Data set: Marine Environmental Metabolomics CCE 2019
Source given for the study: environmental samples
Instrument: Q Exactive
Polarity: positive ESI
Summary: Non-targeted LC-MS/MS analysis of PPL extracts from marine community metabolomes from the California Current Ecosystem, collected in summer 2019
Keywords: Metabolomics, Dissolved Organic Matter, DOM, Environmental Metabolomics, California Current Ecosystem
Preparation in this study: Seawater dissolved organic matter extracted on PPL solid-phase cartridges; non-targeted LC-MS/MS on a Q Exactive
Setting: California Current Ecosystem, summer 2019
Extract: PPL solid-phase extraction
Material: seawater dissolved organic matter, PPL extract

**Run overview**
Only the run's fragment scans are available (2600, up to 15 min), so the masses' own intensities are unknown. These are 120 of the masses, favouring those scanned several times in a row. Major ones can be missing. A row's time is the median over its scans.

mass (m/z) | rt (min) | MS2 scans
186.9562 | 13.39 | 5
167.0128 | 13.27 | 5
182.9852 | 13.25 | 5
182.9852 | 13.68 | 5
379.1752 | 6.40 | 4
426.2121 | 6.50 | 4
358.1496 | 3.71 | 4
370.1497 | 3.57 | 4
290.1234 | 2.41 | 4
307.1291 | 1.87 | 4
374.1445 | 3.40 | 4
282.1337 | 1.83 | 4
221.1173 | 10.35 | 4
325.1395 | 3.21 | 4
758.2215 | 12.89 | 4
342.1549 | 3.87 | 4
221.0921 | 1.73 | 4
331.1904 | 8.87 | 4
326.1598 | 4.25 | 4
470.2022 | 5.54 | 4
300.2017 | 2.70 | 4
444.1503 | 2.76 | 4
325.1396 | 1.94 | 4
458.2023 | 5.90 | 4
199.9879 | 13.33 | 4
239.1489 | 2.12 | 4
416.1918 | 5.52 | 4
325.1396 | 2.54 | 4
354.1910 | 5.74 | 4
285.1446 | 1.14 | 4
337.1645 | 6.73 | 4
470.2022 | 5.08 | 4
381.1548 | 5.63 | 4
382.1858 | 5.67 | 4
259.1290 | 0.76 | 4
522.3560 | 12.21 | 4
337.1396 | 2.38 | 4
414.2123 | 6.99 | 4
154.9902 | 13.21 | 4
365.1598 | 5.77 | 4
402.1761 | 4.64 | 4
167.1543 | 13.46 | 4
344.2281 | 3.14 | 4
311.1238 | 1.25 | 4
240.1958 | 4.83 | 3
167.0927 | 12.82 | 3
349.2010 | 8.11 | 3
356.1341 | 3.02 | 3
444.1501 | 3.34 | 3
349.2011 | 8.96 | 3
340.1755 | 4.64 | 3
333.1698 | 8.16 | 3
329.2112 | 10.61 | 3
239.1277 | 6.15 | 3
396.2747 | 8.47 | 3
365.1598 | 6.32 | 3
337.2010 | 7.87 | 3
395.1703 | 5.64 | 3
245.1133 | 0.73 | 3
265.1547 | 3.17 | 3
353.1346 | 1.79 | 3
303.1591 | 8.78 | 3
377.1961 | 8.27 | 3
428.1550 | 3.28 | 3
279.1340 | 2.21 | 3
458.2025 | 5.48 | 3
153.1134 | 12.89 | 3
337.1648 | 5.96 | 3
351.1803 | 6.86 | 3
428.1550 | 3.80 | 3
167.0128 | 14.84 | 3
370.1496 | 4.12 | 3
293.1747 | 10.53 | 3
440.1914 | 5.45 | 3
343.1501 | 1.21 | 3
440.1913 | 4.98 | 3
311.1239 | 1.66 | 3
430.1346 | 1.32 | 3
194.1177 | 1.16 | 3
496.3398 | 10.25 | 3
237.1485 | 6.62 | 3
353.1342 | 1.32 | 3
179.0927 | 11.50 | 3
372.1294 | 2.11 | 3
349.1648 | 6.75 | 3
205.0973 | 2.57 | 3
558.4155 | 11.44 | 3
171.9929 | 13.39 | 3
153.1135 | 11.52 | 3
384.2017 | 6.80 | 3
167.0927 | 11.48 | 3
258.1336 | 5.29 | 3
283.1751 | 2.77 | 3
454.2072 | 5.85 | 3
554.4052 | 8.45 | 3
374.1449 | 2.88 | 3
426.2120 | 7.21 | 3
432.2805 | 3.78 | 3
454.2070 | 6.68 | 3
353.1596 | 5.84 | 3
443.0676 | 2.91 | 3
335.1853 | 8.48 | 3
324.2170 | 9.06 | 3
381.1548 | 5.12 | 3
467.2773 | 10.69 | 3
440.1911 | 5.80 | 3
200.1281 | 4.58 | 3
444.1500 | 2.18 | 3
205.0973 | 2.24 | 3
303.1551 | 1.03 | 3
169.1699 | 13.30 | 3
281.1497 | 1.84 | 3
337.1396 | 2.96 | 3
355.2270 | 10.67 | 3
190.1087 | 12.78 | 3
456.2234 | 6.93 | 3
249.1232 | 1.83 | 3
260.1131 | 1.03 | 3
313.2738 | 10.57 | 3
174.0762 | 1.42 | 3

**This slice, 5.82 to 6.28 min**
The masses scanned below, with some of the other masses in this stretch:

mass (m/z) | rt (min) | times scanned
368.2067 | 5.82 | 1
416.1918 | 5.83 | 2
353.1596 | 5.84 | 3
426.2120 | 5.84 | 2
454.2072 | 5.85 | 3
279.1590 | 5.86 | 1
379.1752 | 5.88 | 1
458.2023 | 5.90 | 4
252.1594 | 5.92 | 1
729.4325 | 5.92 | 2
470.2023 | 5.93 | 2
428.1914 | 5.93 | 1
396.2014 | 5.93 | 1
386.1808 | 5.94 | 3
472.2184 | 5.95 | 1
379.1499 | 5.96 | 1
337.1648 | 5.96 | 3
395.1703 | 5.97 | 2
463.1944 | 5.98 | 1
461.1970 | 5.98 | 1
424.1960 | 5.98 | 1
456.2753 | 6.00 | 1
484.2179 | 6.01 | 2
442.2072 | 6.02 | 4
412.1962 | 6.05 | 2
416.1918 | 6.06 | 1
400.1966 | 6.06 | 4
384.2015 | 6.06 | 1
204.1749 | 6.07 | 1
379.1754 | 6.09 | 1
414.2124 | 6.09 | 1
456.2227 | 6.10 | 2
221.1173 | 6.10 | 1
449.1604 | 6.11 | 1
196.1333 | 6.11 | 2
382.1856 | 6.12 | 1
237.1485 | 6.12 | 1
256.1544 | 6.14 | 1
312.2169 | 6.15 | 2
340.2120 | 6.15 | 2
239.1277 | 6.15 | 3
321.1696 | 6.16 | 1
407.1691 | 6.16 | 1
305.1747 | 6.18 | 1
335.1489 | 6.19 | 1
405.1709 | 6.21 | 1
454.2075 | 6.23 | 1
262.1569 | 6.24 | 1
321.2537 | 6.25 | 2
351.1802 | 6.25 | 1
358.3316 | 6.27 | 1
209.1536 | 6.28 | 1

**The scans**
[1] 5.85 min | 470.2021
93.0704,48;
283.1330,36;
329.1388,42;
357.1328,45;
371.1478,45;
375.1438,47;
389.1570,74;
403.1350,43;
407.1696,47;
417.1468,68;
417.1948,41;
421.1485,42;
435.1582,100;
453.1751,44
The ion is C22H32NO10+.

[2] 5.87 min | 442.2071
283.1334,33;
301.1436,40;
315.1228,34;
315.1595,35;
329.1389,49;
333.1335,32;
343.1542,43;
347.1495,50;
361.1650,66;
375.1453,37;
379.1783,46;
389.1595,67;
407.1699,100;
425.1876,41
Ion C21H32NO9+, likely [M+NH4]+ of C21H28O9; structure open.
Peak formulas, by exact mass:
283.1334 = C18H19O3+
301.1436 = C18H21O4+
315.1228 = C18H19O5+
315.1595 = C19H23O4+
329.1389 = C19H21O5+
333.1335 = C18H21O6+
343.1542 = C20H23O5+
347.1495 = C19H23O6+
361.1650 = C20H25O6+
375.1453 = C20H23O7+
389.1595 = C21H25O7+
407.1699 = C21H27O8+

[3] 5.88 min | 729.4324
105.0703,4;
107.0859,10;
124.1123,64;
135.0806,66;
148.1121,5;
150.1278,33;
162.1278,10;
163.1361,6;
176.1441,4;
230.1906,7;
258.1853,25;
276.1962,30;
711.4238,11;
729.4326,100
Best ion formula, uncertain: C40H61N2O10+.
Peak formulas, by exact mass:
105.0703 = C8H9+
107.0859 = C8H11+
124.1123 = C8H14N+
135.0806 = C9H11O+
148.1121 = C10H14N+
150.1278 = C10H16N+
162.1278 = C11H16N+
176.1441 = C12H18N+
230.1906 = C16H24N+
258.1853 = C17H24NO+
276.1962 = C17H26NO2+
711.4238 = C40H59N2O9+
729.4326 = C40H61N2O10+ (precursor)

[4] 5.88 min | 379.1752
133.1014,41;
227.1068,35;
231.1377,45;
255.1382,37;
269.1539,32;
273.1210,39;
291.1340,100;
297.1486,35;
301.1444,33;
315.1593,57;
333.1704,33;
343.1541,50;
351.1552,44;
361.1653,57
Ion C20H27O7+, likely [M+H]+ of C20H26O7; structure open.
Peak formulas, by exact mass:
227.1068 = C15H15O2+
231.1377 = C15H19O2+
255.1382 = C17H19O2+
269.1539 = C18H21O2+
297.1486 = C19H21O3+
301.1444 = C18H21O4+
315.1593 = C19H23O4+
333.1704 = C19H25O5+
343.1541 = C20H23O5+
361.1653 = C20H25O6+

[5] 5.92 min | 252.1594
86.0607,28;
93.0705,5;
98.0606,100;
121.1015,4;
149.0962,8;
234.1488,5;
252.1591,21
The ion is C14H22NO3+.
Peak formulas, by exact mass:
86.0607 = C4H8NO+
93.0705 = C7H9+
98.0606 = C5H8NO+
149.0962 = C10H13O+
234.1488 = C14H20NO2+
252.1591 = C14H22NO3+ (precursor)

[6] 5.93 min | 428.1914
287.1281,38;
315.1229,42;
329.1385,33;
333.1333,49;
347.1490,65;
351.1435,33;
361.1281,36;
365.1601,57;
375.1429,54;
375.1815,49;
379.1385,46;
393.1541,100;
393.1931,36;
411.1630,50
Ion C20H30NO9+, likely [M+NH4]+ of C20H26O9; structure open.
Peak formulas, by exact mass:
287.1281 = C17H19O4+
315.1229 = C18H19O5+
329.1385 = C19H21O5+
333.1333 = C18H21O6+
347.1490 = C19H23O6+
361.1281 = C19H21O7+
365.1601 = C19H25O7+
379.1385 = C19H23O8+
393.1541 = C20H25O8+

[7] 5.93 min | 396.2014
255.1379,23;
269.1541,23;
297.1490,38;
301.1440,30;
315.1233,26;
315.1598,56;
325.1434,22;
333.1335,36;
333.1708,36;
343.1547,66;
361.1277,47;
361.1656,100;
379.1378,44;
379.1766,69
Ion C20H30NO7+, likely [M+NH4]+ of C20H26O7; structure open.
Peak formulas, by exact mass:
255.1379 = C17H19O2+
269.1541 = C18H21O2+
297.1490 = C19H21O3+
301.1440 = C18H21O4+
315.1233 = C18H19O5+
315.1598 = C19H23O4+
325.1434 = C20H21O4+
333.1335 = C18H21O6+
333.1708 = C19H25O5+
343.1547 = C20H23O5+
361.1656 = C20H25O6+
379.1766 = C20H27O7+

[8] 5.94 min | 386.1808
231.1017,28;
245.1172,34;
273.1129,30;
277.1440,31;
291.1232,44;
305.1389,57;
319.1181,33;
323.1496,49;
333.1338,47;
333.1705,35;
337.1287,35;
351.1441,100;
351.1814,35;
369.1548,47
Ion C18H28NO8+, likely [M+NH4]+ of C18H24O8; structure open.
Peak formulas, by exact mass:
245.1172 = C15H17O3+
273.1129 = C16H17O4+
277.1440 = C16H21O4+
291.1232 = C16H19O5+
305.1389 = C17H21O5+
319.1181 = C17H19O6+
323.1496 = C17H23O6+
333.1338 = C18H21O6+
337.1287 = C17H21O7+
351.1441 = C18H23O7+
369.1548 = C18H25O8+

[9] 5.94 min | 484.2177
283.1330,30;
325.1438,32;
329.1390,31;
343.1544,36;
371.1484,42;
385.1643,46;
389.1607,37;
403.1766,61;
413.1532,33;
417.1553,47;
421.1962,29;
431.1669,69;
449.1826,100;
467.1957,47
The ion is C23H34NO10+.
Peak formulas, by exact mass:
325.1438 = C20H21O4+
343.1544 = C20H23O5+
385.1643 = C22H25O6+
389.1607 = C21H25O7+
403.1766 = C22H27O7+
417.1553 = C22H25O8+
421.1962 = C18H31NO10+•
449.1826 = C23H29O9+

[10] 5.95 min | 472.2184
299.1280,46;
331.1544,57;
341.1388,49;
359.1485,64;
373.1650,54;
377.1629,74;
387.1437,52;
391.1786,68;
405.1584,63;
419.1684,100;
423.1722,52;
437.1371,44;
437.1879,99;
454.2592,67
The ion is C22H34NO10+. This scan alone may not settle the call.

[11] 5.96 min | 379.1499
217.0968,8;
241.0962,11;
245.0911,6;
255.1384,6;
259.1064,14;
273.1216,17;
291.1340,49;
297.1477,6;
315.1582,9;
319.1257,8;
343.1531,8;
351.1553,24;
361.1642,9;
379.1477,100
Precursor loses CO to 351.1553, C6H10O5 to 217.0968. No confident formula. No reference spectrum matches.

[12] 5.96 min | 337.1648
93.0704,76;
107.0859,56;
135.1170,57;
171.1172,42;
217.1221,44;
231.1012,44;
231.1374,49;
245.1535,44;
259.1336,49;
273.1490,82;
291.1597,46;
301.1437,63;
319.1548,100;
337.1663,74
The ion is C18H25O6+.
Peak formulas, by exact mass:
93.0704 = C7H9+
107.0859 = C8H11+
135.1170 = C10H15+
171.1172 = C13H15+
217.1221 = C14H17O2+
231.1012 = C14H15O3+
245.1535 = C16H21O2+
259.1336 = C16H19O3+
273.1490 = C17H21O3+
291.1597 = C17H23O4+
301.1437 = C18H21O4+
319.1548 = C18H23O5+
337.1663 = C18H25O6+ (precursor)

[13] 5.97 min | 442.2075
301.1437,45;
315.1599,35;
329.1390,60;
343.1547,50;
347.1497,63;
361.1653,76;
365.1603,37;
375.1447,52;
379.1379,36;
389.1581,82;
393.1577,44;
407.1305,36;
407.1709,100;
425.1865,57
Ion C21H32NO9+, likely [M+NH4]+ of C21H28O9; structure open.
Peak formulas, by exact mass:
301.1437 = C18H21O4+
315.1599 = C19H23O4+
329.1390 = C19H21O5+
343.1547 = C20H23O5+
347.1497 = C19H23O6+
361.1653 = C20H25O6+
365.1603 = C19H25O7+
375.1447 = C20H23O7+
407.1709 = C21H27O8+

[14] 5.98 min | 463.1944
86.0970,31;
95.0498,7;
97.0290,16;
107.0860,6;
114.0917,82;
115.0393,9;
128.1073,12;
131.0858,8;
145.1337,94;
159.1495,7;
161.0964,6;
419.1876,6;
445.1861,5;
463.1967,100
Best formula C23H25F3N4O3 as [M+H]+; not identified further.
Peak formulas, by exact mass:
86.0970 = C5H12N+
114.0917 = C6H12NO+
115.0393 = C5H7O3+
128.1073 = C7H14NO+
131.0858 = C10H11+
145.1337 = C7H17N2O+
159.1495 = C8H19N2O+
161.0964 = C11H13O+
445.1861 = C23H24F3N4O2+
463.1967 = C23H26F3N4O3+ (precursor)

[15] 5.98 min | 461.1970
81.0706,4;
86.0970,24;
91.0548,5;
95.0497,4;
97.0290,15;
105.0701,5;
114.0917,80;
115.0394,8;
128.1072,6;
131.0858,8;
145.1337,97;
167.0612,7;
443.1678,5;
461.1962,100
Small ions: 167.0612 C11H7N2+, 145.1337 C7H17N2O+, 131.0858 C10H11+, 128.1072 C7H14NO+, 115.0394 C5H7O3+, 114.0917 C6H12NO+, 97.0290 C5H5O2+, 91.0548 C7H7+, 86.0970 C5H12N+. Possible markers: 86.0970 (leucine or isoleucine immonium). Tentative formulas, best first: C29H25N4O2+ 0.36. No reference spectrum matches.

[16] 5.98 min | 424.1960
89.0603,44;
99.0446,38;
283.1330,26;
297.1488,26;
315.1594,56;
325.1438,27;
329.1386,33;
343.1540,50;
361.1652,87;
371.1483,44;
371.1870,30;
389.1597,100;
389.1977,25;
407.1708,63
Ion C21H30NO8+, likely [M+NH4]+ of C21H26O8; structure open. This scan alone may not settle the call.
Peak formulas, by exact mass:
89.0603 = C4H9O2+
99.0446 = C5H7O2+
283.1330 = C18H19O3+
297.1488 = C19H21O3+
315.1594 = C19H23O4+
325.1438 = C20H21O4+
329.1386 = C19H21O5+
343.1540 = C20H23O5+
361.1652 = C20H25O6+
389.1597 = C21H25O7+
407.1708 = C21H27O8+

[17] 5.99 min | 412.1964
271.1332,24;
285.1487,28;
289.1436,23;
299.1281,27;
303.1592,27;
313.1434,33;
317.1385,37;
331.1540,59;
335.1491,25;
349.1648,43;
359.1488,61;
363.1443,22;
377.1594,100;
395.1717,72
Ion C20H30NO8+, likely [M+NH4]+ of C20H26O8; structure open.
Peak formulas, by exact mass:
271.1332 = C17H19O3+
285.1487 = C18H21O3+
289.1436 = C17H21O4+
299.1281 = C18H19O4+
303.1592 = C18H23O4+
313.1434 = C19H21O4+
317.1385 = C18H21O5+
331.1540 = C19H23O5+
335.1491 = C18H23O6+
349.1648 = C19H25O6+
359.1488 = C20H23O6+
363.1443 = C19H23O7+
377.1594 = C20H25O7+
395.1717 = C20H27O8+

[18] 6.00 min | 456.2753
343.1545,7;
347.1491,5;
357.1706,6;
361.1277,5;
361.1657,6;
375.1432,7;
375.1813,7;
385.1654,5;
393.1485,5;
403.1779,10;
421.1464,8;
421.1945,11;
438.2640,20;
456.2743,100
The ion is C27H38NO5+.
Peak formulas, by exact mass:
343.1545 = C20H23O5+
357.1706 = C21H25O5+
438.2640 = C27H36NO4+
456.2743 = C27H38NO5+ (precursor)

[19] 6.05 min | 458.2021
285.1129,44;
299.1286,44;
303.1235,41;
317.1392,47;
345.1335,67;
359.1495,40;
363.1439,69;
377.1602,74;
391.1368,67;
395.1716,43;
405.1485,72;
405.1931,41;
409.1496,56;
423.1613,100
Ion C21H32NO10+, likely [M+NH4]+ of C21H28O10; structure open.
Peak formulas, by exact mass:
299.1286 = C18H19O4+
317.1392 = C18H21O5+
345.1335 = C19H21O6+
359.1495 = C20H23O6+
363.1439 = C19H23O7+
377.1602 = C20H25O7+
395.1716 = C20H27O8+
409.1496 = C20H25O9+

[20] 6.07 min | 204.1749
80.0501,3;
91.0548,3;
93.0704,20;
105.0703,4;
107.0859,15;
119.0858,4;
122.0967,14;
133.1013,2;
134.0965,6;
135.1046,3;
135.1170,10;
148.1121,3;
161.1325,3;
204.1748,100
The ion is C14H22N+.
Peak formulas, by exact mass:
80.0501 = C5H6N+
91.0548 = C7H7+
93.0704 = C7H9+
105.0703 = C8H9+
107.0859 = C8H11+
119.0858 = C9H11+
122.0967 = C8H12N+
134.0965 = C9H12N+
135.1046 = C9H13N+•
135.1170 = C10H15+
148.1121 = C10H14N+
161.1325 = C12H17+
204.1748 = C14H22N+ (precursor)

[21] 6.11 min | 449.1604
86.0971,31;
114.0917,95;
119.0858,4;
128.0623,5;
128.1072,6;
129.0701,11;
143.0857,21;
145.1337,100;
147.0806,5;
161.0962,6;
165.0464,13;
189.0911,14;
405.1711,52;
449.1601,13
Best ion formula, uncertain: C20H31Cl2N2O5+.
Peak formulas, by exact mass:
86.0971 = C5H12N+
114.0917 = C6H12NO+
119.0858 = C9H11+
128.1072 = C7H14NO+
129.0701 = C10H9+
143.0857 = C11H11+
145.1337 = C7H17N2O+
147.0806 = C10H11O+
161.0962 = C11H13O+
165.0464 = C10H10Cl+
189.0911 = C12H13O2+
405.1711 = C19H31Cl2N2O3+
449.1601 = C20H31Cl2N2O5+ (precursor)

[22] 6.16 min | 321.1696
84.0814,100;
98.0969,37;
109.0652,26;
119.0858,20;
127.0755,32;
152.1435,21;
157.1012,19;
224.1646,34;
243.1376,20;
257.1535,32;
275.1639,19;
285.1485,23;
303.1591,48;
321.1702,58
Precursor loses H2O to 303.1591, 2 H2O to 285.1485, CH2O2 to 275.1639, CH2O2 + H2O to 257.1535. Small ions: 157.1012 C12H13+, 152.1435 C10H18N+, 127.0755 C7H11O2+, 119.0858 C9H11+, 109.0652 C7H9O+, 98.0969 C6H12N+, 84.0814 C5H10N+. Possible markers: 84.0814 (lysine or pipecolate immonium). No confident formula. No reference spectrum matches.

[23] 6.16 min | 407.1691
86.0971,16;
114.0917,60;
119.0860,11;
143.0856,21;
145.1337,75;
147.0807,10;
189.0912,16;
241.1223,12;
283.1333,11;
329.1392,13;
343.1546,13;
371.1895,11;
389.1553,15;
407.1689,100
Reads as metal adduct ion.

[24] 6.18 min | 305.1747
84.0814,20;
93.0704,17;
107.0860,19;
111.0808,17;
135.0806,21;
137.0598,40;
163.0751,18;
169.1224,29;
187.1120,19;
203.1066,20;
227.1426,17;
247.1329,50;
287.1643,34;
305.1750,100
Precursor loses H2O to 287.1643. Small ions: 169.1224 C10H17O2+, 135.0806 C9H11O+, 111.0808 C7H11O+, 107.0860 C8H11+, 93.0704 C7H9+, 84.0814 C5H10N+. Possible markers: 84.0814 (lysine or pipecolate immonium). No confident formula. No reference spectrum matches.

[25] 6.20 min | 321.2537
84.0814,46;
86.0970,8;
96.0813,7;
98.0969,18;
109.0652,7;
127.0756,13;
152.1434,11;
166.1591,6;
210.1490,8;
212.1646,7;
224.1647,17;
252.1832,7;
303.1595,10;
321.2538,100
Best ion formula, uncertain: C19H33N2O2+. This spectrum alone may not be enough to confirm it.
Peak formulas, by exact mass:
84.0814 = C5H10N+
86.0970 = C5H12N+
96.0813 = C6H10N+
98.0969 = C6H12N+
109.0652 = C7H9O+
127.0756 = C7H11O2+
152.1434 = C10H18N+
166.1591 = C11H20N+
210.1490 = C12H20NO2+
212.1646 = C12H22NO2+
224.1647 = C13H22NO2+
252.1832 = C14H24N2O2+•
321.2538 = C19H33N2O2+ (precursor)

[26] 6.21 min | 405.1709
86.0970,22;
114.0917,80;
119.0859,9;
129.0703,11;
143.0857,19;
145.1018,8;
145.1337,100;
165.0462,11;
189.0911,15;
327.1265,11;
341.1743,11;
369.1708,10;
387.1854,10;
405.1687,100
Small ions: 145.1337 C7H17N2O+, 143.0857 C11H11+, 129.0703 C10H9+, 119.0859 C9H11+, 114.0917 C6H12NO+, 86.0970 C5H12N+. Possible markers: 86.0970 (leucine or isoleucine immonium). No confident formula. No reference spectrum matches.

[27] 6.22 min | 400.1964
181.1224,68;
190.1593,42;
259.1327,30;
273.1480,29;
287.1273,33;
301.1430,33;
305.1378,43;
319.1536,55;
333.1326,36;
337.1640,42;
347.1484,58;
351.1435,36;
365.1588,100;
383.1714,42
The ion is C19H30NO8+.

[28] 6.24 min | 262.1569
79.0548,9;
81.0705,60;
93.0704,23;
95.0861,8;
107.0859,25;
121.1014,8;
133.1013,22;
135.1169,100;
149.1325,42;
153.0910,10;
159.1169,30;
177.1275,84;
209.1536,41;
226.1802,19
Precursor loses HCl to 226.1802. Small ions: 159.1169 C12H15+, 149.1325 C11H17+, 135.1169 C10H15+, 107.0859 C8H11+, 95.0861 C7H11+, 93.0704 C7H9+, 81.0705 C6H9+, 79.0548 C6H7+. No confident formula. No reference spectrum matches.

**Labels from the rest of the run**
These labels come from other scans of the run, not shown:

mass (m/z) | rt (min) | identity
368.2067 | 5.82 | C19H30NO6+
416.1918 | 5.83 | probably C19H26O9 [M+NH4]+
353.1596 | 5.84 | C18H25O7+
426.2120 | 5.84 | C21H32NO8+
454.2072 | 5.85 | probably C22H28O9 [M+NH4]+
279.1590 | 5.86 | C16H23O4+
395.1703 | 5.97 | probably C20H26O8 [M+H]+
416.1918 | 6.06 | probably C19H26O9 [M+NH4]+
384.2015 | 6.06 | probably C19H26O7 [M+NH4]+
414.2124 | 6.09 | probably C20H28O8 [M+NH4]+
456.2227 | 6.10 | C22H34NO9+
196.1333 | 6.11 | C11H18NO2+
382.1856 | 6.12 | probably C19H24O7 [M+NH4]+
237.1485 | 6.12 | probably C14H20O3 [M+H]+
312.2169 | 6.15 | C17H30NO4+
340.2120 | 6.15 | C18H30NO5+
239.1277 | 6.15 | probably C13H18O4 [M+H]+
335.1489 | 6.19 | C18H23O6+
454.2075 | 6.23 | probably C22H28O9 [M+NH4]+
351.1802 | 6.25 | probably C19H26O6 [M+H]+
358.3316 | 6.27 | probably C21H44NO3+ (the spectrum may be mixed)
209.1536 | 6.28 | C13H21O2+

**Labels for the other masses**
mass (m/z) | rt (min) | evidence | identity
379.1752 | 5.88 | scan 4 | probably C20H26O7 [M+H]+
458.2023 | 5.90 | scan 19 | probably C21H28O10 [M+NH4]+
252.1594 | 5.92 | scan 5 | C14H22NO3+
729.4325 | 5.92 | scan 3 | tentatively C40H61N2O10+
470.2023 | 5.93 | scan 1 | probably C22H32NO10+
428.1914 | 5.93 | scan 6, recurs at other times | probably C20H26O9 [M+NH4]+ (perhaps background, or a peak's tail)
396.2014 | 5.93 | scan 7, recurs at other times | probably C20H26O7 [M+NH4]+ (perhaps background, or a peak's tail)
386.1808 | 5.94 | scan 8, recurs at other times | probably C18H24O8 [M+NH4]+ (perhaps background, or a peak's tail)
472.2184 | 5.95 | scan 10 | probably C22H34NO10+
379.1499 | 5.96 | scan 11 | unlabelled
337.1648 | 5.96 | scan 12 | C18H25O6+
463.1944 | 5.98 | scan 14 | probably C23H25F3N4O3 [M+H]+
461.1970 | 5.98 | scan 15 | unlabelled
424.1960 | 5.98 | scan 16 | probably C21H26O8 [M+NH4]+
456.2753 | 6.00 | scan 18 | C27H38NO5+
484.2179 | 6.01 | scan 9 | C23H34NO10+
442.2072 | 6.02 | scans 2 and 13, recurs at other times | probably C21H28O9 [M+NH4]+ (perhaps background, or a peak's tail)
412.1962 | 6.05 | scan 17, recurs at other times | probably C20H26O8 [M+NH4]+ (perhaps background, or a peak's tail)
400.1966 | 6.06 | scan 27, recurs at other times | probably C19H30NO8+ (perhaps background, or a peak's tail)
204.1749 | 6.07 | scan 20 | C14H22N+
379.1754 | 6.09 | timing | probably [M+H-H2O]+ of the molecule that gives 414.2124 (C20H28O8)
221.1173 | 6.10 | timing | probably [M+H-H2O]+ of the molecule that gives 239.1277 (C13H18O4)
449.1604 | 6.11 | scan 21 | tentatively C20H31Cl2N2O5+
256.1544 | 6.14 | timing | probably [M+NH4]+ of the molecule that gives 239.1277 (C13H18O4)
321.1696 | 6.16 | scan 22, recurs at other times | unlabelled (perhaps background, or a peak's tail)
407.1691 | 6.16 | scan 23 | probably a metal adduct ion
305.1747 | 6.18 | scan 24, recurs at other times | unlabelled (perhaps background, or a peak's tail)
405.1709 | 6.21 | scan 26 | unlabelled
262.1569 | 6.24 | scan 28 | unlabelled
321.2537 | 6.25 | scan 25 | tentatively C19H33N2O2+

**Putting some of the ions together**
- At 6.09 min, 2 masses probably come from one molecule, C20H28O8: 414.2124 [M+NH4]+ and 379.1754 [M+H-H2O]+.
- At 6.15 min, 3 masses probably come from one molecule, C13H18O4: 239.1277 [M+H]+, 256.1544 [M+NH4]+ and 221.1173 [M+H-H2O]+.